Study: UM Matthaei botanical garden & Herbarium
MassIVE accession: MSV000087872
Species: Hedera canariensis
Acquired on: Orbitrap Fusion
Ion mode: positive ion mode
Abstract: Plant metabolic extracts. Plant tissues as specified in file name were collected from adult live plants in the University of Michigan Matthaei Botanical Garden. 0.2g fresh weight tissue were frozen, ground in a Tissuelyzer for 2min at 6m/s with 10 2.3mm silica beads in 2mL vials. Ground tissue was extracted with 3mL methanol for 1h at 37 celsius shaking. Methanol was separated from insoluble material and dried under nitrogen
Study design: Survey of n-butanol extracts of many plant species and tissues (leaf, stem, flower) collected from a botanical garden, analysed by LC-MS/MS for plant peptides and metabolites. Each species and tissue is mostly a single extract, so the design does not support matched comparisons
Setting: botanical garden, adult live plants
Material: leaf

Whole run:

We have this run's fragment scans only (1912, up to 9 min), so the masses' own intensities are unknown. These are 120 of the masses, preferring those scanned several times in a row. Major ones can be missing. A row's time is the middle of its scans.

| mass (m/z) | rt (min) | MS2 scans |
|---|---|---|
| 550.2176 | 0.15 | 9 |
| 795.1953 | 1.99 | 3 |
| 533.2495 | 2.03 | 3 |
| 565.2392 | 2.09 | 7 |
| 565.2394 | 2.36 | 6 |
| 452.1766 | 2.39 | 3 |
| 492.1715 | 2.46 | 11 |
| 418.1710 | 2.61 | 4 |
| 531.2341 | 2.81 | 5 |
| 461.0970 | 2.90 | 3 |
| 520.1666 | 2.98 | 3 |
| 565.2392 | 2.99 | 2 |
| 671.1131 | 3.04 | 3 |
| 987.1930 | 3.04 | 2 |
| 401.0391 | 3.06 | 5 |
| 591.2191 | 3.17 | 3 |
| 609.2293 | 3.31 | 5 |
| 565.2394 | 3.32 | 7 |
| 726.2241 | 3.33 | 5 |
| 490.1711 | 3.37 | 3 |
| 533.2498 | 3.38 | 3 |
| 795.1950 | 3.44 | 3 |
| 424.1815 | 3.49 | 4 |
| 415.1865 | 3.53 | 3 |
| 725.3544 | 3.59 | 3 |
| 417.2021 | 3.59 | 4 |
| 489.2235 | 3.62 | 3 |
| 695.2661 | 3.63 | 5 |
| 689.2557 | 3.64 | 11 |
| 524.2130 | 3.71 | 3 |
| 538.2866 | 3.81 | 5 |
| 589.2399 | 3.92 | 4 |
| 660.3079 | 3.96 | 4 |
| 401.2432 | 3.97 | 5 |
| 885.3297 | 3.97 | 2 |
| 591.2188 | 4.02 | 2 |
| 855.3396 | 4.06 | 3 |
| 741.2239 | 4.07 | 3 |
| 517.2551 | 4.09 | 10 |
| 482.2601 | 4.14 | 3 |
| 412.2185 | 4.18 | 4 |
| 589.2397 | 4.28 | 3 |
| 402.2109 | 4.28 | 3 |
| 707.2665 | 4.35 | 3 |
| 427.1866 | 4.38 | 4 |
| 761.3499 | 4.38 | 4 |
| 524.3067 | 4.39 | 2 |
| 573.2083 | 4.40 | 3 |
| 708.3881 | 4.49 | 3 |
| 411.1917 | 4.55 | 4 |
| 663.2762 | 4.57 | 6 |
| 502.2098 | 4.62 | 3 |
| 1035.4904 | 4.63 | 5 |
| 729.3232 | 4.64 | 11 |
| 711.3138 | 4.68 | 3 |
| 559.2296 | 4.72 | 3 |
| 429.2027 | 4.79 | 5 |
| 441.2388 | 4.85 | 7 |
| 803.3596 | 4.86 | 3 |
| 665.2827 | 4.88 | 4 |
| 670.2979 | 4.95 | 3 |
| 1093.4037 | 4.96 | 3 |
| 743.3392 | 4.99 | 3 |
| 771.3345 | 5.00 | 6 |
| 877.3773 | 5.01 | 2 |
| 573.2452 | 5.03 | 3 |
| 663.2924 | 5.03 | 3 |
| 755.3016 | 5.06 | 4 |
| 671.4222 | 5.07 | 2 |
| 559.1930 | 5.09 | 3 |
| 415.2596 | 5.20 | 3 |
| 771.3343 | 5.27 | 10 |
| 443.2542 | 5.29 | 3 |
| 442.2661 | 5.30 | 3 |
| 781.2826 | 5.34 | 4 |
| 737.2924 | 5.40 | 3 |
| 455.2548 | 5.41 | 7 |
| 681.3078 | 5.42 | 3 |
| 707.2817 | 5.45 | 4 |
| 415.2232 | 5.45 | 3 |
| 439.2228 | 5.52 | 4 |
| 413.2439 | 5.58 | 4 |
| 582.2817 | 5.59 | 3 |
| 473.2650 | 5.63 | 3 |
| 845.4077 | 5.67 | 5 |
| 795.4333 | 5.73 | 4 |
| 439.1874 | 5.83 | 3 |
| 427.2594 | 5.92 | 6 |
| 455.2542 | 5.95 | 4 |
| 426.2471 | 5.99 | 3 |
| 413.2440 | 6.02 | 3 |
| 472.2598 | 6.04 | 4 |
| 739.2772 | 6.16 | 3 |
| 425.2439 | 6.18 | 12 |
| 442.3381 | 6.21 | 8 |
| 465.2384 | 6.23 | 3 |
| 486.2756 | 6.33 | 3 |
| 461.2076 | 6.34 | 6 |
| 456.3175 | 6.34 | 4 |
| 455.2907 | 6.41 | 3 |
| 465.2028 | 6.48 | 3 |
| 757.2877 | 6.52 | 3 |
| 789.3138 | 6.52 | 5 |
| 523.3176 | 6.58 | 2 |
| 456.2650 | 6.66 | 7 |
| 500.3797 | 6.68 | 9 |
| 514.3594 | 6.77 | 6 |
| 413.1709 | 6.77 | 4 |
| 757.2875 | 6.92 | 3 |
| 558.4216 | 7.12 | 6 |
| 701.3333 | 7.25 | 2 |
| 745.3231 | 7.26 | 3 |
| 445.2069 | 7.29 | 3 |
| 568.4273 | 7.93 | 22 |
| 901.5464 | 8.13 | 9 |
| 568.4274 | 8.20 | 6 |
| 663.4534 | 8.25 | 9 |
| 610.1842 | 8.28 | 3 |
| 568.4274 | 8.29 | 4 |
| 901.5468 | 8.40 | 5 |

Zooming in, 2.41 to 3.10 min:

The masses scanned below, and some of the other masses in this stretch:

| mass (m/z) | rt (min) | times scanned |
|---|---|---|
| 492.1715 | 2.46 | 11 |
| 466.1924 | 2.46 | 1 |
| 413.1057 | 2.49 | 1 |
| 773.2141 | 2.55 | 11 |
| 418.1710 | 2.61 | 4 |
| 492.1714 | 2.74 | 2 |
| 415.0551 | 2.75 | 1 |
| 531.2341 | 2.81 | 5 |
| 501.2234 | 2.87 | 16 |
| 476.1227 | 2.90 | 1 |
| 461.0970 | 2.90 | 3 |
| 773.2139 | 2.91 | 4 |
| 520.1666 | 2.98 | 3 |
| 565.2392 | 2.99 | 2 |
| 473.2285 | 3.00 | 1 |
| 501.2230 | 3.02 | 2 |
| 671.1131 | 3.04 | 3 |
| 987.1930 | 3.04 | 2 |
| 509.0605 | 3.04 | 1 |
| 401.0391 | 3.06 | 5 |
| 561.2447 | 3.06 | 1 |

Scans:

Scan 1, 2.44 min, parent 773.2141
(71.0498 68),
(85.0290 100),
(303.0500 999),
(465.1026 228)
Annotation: C33H41O21+; most likely C33H40O21 as [M+H]+. No structure assigned. Likely class: Flavonoids.
Peaks: 71.0498 C4H7O+; 85.0290 C4H5O2+; 303.0500 C15H11O7+; 465.1026 C21H21O12+
Possible structures for C33H40O21 [M+H]+ (probability): CC1OC(OC2C(Oc3c(-c4ccc(O)c(O)c4)oc4cc(OC5OC(CO)C(O)C(O)C5O)cc(O)c4c3=O)OC(CO)C(O)C2O)C(O)C(O)C1O, p=0.08; CC1OC(OCC2OC(Oc3c(-c4ccc(O)cc4)oc4cc(O)c(OC5OC(CO)C(O)C(O)C5O)c(O)c4c3=O)C(O)C(O)C2O)C(O)C(O)C1O, p=0.04; CC1OC(OCC2OC(Oc3cc(O)c4c(=O)c(OC5OC(CO)C(O)C(O)C5O)c(-c5ccc(O)c(O)c5)oc4c3)C(O)C(O)C2O)C(O)C(O)C1O, p=0.03; none of these, p=0.85

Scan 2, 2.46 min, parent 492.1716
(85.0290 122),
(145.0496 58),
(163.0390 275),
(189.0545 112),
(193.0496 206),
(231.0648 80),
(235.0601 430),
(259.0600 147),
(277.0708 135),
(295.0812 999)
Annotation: C20H30NO13+; most likely C20H26O13 as [M+NH4]+. No structure assigned.
Peaks: 85.0290 C4H5O2+; 145.0496 C6H9O4+; 163.0390 C9H7O3+; 189.0545 C11H9O3+; 193.0496 C10H9O4+; 231.0648 C13H11O4+; 235.0601 C12H11O5+; 259.0600 C14H11O5+; 295.0812 C14H15O7+

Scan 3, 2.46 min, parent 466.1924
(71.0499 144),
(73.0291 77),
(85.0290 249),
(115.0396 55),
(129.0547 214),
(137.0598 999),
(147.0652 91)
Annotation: C19H32NO12+; most likely C19H28O12 as [M+NH4]+. No structure assigned. Likely class: Organooxygen compounds.
Peaks: 71.0499 C4H7O+; 73.0291 C3H5O2+; 85.0290 C4H5O2+; 115.0396 C5H7O3+; 129.0547 C6H9O3+; 137.0598 C8H9O2+; 147.0652 C6H11O4+
Possible structures for C19H28O12 [M+NH4]+ (probability): COc1cc(O)ccc1OC1OC(COC2OC(C)C(O)C(O)C2O)C(O)C(O)C1O, p=0.07; COc1cc(OC2OC(COC3OC(C)C(O)C(O)C3O)C(O)C(O)C2O)ccc1O, p=0.04; none of these, p=0.89

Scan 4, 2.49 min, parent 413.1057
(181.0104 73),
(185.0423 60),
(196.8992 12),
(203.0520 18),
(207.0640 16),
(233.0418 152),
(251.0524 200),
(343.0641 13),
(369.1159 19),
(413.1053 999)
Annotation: [M+Na]+ of C16H22O11. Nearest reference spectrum Secologanoside 7-methyl ester, OC1C(OC2OC=C(C(=O)O)C(CC(=O)O)C2C=C)OC(CO)C(O)C1O; the fit is partial, so an isomer is as likely. Class: Lipids and lipid-like molecules > Prenol lipids.
Peaks: 181.0104 C6H6NaO5+; 185.0423 C6H10NaO5+; 203.0520 C6H12NaO6+; 233.0418 C10H10NaO5+; 251.0524 C10H12NaO6+; 369.1159 C15H22NaO9+; 413.1053 precursor

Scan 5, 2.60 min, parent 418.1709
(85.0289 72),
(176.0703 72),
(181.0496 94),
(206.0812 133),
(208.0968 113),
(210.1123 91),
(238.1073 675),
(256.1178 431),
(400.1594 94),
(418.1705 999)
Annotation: Composition C18H28NO10+; not identified further.
Peaks: 85.0289 C4H5O2+; 176.0703 C10H10NO2+; 181.0496 C9H9O4+; 206.0812 C11H12NO3+; 208.0968 C11H14NO3+; 210.1123 C11H16NO3+; 238.1073 C12H16NO4+; 256.1178 C12H18NO5+; 400.1594 C18H26NO9+; 418.1705 precursor

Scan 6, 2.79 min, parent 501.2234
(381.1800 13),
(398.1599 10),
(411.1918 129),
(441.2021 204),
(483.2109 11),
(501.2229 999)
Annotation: C26H33N2O8+; most likely C26H32N2O8 as [M+H]+. No structure assigned.
Peaks: 398.1599 C22H24NO6+; 411.1918 C23H27N2O5+; 441.2021 C24H29N2O6+; 501.2229 precursor

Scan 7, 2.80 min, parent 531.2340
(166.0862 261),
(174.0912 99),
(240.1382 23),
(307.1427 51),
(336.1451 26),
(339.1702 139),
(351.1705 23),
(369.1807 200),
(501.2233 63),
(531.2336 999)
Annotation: C27H35N2O9+; most likely C27H34N2O9 as [M+H]+. No structure assigned.
Peaks: 166.0862 C9H12NO2+; 174.0912 C11H12NO+; 240.1382 C16H18NO+; 336.1451 C17H22NO6+; 339.1702 C20H23N2O3+; 351.1705 C21H23N2O3+; 369.1807 C21H25N2O4+; 501.2233 C26H33N2O8+; 531.2336 precursor

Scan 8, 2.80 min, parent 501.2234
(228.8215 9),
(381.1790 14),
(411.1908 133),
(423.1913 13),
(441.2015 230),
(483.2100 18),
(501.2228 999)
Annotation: C26H33N2O8+; most likely C26H32N2O8 as [M+H]+. No structure assigned.
Peaks: 411.1908 C23H27N2O5+; 423.1913 C24H27N2O5+; 441.2015 C24H29N2O6+; 501.2228 precursor

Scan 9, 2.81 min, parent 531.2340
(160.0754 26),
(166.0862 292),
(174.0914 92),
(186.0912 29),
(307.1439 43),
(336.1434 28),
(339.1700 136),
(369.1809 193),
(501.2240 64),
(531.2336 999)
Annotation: C27H35N2O9+; most likely C27H34N2O9 as [M+H]+. No structure assigned.
Peaks: 160.0754 C10H10NO+; 166.0862 C9H12NO2+; 174.0914 C11H12NO+; 186.0912 C12H12NO+; 307.1439 C19H19N2O2+; 339.1700 C20H23N2O3+; 369.1809 C21H25N2O4+; 501.2240 C26H33N2O8+; 531.2336 precursor

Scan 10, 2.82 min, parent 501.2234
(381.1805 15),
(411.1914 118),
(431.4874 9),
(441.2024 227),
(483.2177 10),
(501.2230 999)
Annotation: C26H33N2O8+; most likely C26H32N2O8 as [M+H]+. No structure assigned.
Peaks: 381.1805 C22H25N2O4+; 411.1914 C23H27N2O5+; 441.2024 C24H29N2O6+; 501.2230 precursor

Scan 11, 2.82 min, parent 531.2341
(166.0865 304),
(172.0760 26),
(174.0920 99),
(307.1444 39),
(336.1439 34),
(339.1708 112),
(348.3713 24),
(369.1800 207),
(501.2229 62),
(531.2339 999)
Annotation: C27H35N2O9+; most likely C27H34N2O9 as [M+H]+. No structure assigned.
Peaks: 166.0865 C9H12NO2+; 172.0760 C11H10NO+; 174.0920 C11H12NO+; 307.1444 C19H19N2O2+; 336.1439 C17H22NO6+; 339.1708 C20H23N2O3+; 501.2229 C26H33N2O8+; 531.2339 precursor

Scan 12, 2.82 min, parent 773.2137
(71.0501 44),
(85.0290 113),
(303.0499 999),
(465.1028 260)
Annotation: C33H41O21+; most likely C33H40O21 as [M+H]+. No structure assigned. Likely class: Flavonoids.
Peaks: 71.0501 C4H7O+; 85.0290 C4H5O2+; 303.0499 C15H11O7+; 465.1028 C21H21O12+
Possible structures for C33H40O21 [M+H]+ (probability): CC1OC(OC2C(Oc3c(-c4ccc(O)c(O)c4)oc4cc(OC5OC(CO)C(O)C(O)C5O)cc(O)c4c3=O)OC(CO)C(O)C2O)C(O)C(O)C1O, p=0.08; CC1OC(OCC2OC(Oc3c(-c4ccc(O)cc4)oc4cc(O)c(OC5OC(CO)C(O)C(O)C5O)c(O)c4c3=O)C(O)C(O)C2O)C(O)C(O)C1O, p=0.04; CC1OC(OCC2OC(Oc3cc(O)c4c(=O)c(OC5OC(CO)C(O)C(O)C5O)c(-c5ccc(O)c(O)c5)oc4c3)C(O)C(O)C2O)C(O)C(O)C1O, p=0.03; none of these, p=0.85

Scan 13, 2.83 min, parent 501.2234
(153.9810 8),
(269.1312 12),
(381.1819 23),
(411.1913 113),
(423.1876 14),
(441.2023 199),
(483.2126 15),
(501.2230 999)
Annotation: C26H33N2O8+; most likely C26H32N2O8 as [M+H]+. No structure assigned.
Peaks: 381.1819 C22H25N2O4+; 411.1913 C23H27N2O5+; 441.2023 C24H29N2O6+; 483.2126 C26H31N2O7+; 501.2230 precursor

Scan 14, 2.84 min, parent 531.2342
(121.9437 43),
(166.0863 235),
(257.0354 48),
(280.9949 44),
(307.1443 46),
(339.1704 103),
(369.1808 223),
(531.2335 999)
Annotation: C27H35N2O9+; most likely C27H34N2O9 as [M+H]+. No structure assigned.
Peaks: 166.0863 C9H12NO2+; 307.1443 C19H19N2O2+; 339.1704 C20H23N2O3+; 369.1808 C21H25N2O4+; 531.2335 precursor

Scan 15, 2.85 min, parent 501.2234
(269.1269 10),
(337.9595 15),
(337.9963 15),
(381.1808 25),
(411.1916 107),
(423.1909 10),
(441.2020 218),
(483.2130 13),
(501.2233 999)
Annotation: C26H33N2O8+; most likely C26H32N2O8 as [M+H]+. No structure assigned.
Peaks: 381.1808 C22H25N2O4+; 411.1916 C23H27N2O5+; 423.1909 C24H27N2O5+; 441.2020 C24H29N2O6+; 483.2130 C26H31N2O7+; 501.2233 precursor

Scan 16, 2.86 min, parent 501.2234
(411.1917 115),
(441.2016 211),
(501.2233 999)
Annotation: Best ion formula, uncertain: C26H33N2O8+.
Peaks: 411.1917 C23H27N2O5+; 441.2016 C24H29N2O6+; 501.2233 precursor

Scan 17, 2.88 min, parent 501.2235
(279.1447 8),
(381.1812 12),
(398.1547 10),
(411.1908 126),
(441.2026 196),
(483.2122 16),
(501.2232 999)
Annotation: C26H33N2O8+; most likely C26H32N2O8 as [M+H]+. No structure assigned.
Peaks: 279.1447 C12H23O7+; 381.1812 C22H25N2O4+; 411.1908 C23H27N2O5+; 441.2026 C24H29N2O6+; 483.2122 C26H31N2O7+; 501.2232 precursor

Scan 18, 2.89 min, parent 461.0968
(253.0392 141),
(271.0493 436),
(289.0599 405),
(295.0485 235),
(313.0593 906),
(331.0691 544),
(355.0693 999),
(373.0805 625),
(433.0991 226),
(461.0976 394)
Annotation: Reads as metal adduct ion.

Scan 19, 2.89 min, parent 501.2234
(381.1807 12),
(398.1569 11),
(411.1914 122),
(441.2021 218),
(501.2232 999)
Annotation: C26H33N2O8+; most likely C26H32N2O8 as [M+H]+. No structure assigned.
Peaks: 381.1807 C22H25N2O4+; 411.1914 C23H27N2O5+; 441.2021 C24H29N2O6+; 501.2232 precursor

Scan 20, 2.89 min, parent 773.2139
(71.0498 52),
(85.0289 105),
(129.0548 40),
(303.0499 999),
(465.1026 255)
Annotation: C33H41O21+; most likely C33H40O21 as [M+H]+. No structure assigned. Likely class: Flavonoids.
Peaks: 71.0498 C4H7O+; 85.0289 C4H5O2+; 129.0548 C6H9O3+; 303.0499 C15H11O7+; 465.1026 C21H21O12+
Possible structures for C33H40O21 [M+H]+ (probability): CC1OC(OC2C(Oc3c(-c4ccc(O)c(O)c4)oc4cc(OC5OC(CO)C(O)C(O)C5O)cc(O)c4c3=O)OC(CO)C(O)C2O)C(O)C(O)C1O, p=0.08; CC1OC(OCC2OC(Oc3c(-c4ccc(O)cc4)oc4cc(O)c(OC5OC(CO)C(O)C(O)C5O)c(O)c4c3=O)C(O)C(O)C2O)C(O)C(O)C1O, p=0.04; CC1OC(OCC2OC(Oc3cc(O)c4c(=O)c(OC5OC(CO)C(O)C(O)C5O)c(-c5ccc(O)c(O)c5)oc4c3)C(O)C(O)C2O)C(O)C(O)C1O, p=0.03; none of these, p=0.85

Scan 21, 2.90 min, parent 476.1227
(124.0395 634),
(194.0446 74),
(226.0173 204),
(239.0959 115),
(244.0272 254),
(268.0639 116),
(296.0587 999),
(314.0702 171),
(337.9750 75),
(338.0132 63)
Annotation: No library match. No confident formula. Losses from the precursor: C6H10O5 to 314.0702, C6H12O6 to 296.0587. Low-mass fragments fit 124.0395 C6H6NO2+.

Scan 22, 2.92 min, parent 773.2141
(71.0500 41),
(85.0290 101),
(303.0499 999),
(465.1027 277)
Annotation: C33H41O21+; most likely C33H40O21 as [M+H]+. No structure assigned. Likely class: Flavonoids.
Peaks: 71.0500 C4H7O+; 85.0290 C4H5O2+; 303.0499 C15H11O7+; 465.1027 C21H21O12+
Possible structures for C33H40O21 [M+H]+ (probability): CC1OC(OC2C(Oc3c(-c4ccc(O)c(O)c4)oc4cc(OC5OC(CO)C(O)C(O)C5O)cc(O)c4c3=O)OC(CO)C(O)C2O)C(O)C(O)C1O, p=0.08; CC1OC(OCC2OC(Oc3c(-c4ccc(O)cc4)oc4cc(O)c(OC5OC(CO)C(O)C(O)C5O)c(O)c4c3=O)C(O)C(O)C2O)C(O)C(O)C1O, p=0.04; CC1OC(OCC2OC(Oc3cc(O)c4c(=O)c(OC5OC(CO)C(O)C(O)C5O)c(-c5ccc(O)c(O)c5)oc4c3)C(O)C(O)C2O)C(O)C(O)C1O, p=0.03; none of these, p=0.85

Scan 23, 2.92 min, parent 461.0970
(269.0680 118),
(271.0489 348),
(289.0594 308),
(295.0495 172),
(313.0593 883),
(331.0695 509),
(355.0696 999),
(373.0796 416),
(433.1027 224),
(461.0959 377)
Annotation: Reads as metal adduct ion.

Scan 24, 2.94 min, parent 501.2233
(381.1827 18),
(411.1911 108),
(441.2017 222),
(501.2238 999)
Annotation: C26H33N2O8+; most likely C26H32N2O8 as [M+H]+. No structure assigned.
Peaks: 411.1911 C23H27N2O5+; 441.2017 C24H29N2O6+; 501.2238 precursor

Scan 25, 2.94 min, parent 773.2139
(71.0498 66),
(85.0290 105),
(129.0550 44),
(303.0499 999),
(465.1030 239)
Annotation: C33H41O21+; most likely C33H40O21 as [M+H]+. No structure assigned. Likely class: Flavonoids.
Peaks: 71.0498 C4H7O+; 85.0290 C4H5O2+; 129.0550 C6H9O3+; 303.0499 C15H11O7+; 465.1030 C21H21O12+
Possible structures for C33H40O21 [M+H]+ (probability): CC1OC(OC2C(Oc3c(-c4ccc(O)c(O)c4)oc4cc(OC5OC(CO)C(O)C(O)C5O)cc(O)c4c3=O)OC(CO)C(O)C2O)C(O)C(O)C1O, p=0.08; CC1OC(OCC2OC(Oc3c(-c4ccc(O)cc4)oc4cc(O)c(OC5OC(CO)C(O)C(O)C5O)c(O)c4c3=O)C(O)C(O)C2O)C(O)C(O)C1O, p=0.04; CC1OC(OCC2OC(Oc3cc(O)c4c(=O)c(OC5OC(CO)C(O)C(O)C5O)c(-c5ccc(O)c(O)c5)oc4c3)C(O)C(O)C2O)C(O)C(O)C1O, p=0.03; none of these, p=0.85

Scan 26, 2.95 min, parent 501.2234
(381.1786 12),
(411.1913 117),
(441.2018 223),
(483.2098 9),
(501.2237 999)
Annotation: C26H33N2O8+; most likely C26H32N2O8 as [M+H]+. No structure assigned.
Peaks: 411.1913 C23H27N2O5+; 441.2018 C24H29N2O6+; 501.2237 precursor

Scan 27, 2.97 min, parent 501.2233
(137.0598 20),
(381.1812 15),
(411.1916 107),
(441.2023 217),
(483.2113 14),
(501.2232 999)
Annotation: C26H33N2O8+; most likely C26H32N2O8 as [M+H]+. No structure assigned.
Peaks: 137.0598 C8H9O2+; 381.1812 C22H25N2O4+; 411.1916 C23H27N2O5+; 441.2023 C24H29N2O6+; 501.2232 precursor

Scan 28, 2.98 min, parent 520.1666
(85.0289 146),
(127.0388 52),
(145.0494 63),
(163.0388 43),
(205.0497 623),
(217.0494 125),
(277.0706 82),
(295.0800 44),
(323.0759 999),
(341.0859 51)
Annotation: C21H30NO14+; most likely C21H26O14 as [M+NH4]+. No structure assigned.
Peaks: 85.0289 C4H5O2+; 127.0388 C6H7O3+; 145.0494 C6H9O4+; 163.0388 C9H7O3+; 205.0497 C11H9O4+; 217.0494 C12H9O4+; 277.0706 C14H13O6+; 323.0759 C15H15O8+

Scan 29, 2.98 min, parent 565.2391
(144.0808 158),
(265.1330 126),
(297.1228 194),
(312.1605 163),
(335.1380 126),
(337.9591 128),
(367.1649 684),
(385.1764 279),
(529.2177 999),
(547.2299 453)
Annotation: Best ion formula, uncertain: C27H37N2O11+.
Peaks: 144.0808 C10H10N+; 265.1330 C17H17N2O+; 297.1228 C17H17N2O3+; 312.1605 C19H22NO3+; 367.1649 C21H23N2O4+; 385.1764 C21H25N2O5+; 529.2177 C27H33N2O9+; 547.2299 C27H35N2O10+

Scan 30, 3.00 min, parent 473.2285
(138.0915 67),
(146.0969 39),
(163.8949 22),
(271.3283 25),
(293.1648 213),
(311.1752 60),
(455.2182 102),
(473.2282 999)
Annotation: C25H33N2O7+; most likely C25H32N2O7 as [M+H]+. No structure assigned.
Peaks: 138.0915 C8H12NO+; 146.0969 C10H12N+; 293.1648 C19H21N2O+; 311.1752 C19H23N2O2+; 455.2182 C25H31N2O6+; 473.2282 precursor
Possible structures for C25H32N2O7 [M+H]+ (probability): CC=C1CN2C3Cc4c(n(C5OC(CO)C(O)C(O)C5O)c5ccccc45)C2(O)CC1C3CO (in silico), p=0.15; none of these, p=0.85

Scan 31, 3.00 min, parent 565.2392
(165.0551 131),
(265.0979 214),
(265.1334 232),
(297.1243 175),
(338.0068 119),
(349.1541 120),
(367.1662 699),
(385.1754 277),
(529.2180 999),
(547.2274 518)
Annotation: Best ion formula, uncertain: C27H37N2O11+.
Peaks: 165.0551 C9H9O3+; 265.0979 C16H13N2O2+; 265.1334 C17H17N2O+; 297.1243 C17H17N2O3+; 367.1662 C21H23N2O4+; 385.1754 C21H25N2O5+; 529.2180 C27H33N2O9+

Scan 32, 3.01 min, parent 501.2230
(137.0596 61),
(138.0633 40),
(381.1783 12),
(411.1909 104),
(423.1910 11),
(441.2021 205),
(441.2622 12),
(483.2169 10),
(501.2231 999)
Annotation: C26H33N2O8+; most likely C26H32N2O8 as [M+H]+. No structure assigned.
Peaks: 137.0596 C8H9O2+; 411.1909 C23H27N2O5+; 423.1910 C24H27N2O5+; 441.2021 C24H29N2O6+; 501.2231 precursor

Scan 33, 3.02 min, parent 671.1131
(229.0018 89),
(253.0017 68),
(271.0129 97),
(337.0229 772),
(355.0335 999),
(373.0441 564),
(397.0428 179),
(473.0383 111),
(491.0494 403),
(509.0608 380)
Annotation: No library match. No confident formula. Losses from the precursor: C6H10O5 to 509.0608, C6H12O6 to 491.0494.

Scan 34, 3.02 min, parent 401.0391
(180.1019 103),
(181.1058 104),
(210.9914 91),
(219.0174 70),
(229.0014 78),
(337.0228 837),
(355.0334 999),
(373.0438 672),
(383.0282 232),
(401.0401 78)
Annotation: Reads as metal adduct ion. This scan alone may not settle the call.

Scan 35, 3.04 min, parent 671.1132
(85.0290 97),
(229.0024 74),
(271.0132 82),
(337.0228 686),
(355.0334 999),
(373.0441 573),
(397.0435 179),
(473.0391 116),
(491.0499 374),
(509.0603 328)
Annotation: Precursor ion composition C23H21F2N8O14+; no structure assigned.
Peaks: 85.0290 C4H5O2+

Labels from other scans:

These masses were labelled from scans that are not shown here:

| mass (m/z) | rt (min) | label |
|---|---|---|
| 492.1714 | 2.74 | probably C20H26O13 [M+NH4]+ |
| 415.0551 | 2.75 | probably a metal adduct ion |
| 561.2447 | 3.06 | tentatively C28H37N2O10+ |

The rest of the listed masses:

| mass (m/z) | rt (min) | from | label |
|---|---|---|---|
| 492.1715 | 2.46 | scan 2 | probably C20H26O13 [M+NH4]+ |
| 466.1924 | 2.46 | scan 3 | probably C19H28O12 [M+NH4]+ |
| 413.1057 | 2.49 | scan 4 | tentatively Secologanoside 7-methyl ester or an isomer, C16H22O11 [M+Na]+ |
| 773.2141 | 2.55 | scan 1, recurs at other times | probably C33H40O21 [M+H]+ (perhaps background, or a peak's tail) |
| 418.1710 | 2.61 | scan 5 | C18H28NO10+ |
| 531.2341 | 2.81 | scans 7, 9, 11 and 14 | probably C27H34N2O9 [M+H]+ |
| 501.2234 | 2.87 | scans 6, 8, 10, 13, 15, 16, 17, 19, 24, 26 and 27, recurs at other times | probably C26H32N2O8 [M+H]+ (perhaps background, or a peak's tail) |
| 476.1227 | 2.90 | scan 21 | unknown |
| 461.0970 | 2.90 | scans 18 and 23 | probably a metal adduct ion |
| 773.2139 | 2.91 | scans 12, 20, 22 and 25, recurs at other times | probably C33H40O21 [M+H]+ (perhaps background, or a peak's tail) |
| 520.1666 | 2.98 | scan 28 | probably C21H26O14 [M+NH4]+ |
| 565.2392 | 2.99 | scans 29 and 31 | tentatively C27H37N2O11+ |
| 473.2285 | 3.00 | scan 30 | probably C25H32N2O7 [M+H]+ |
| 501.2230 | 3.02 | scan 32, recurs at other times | probably C26H32N2O8 [M+H]+ (perhaps background, or a peak's tail) |
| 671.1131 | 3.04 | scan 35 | C23H21F2N8O14+ |
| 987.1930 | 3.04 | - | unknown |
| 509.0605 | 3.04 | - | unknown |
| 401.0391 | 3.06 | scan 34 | probably a metal adduct ion |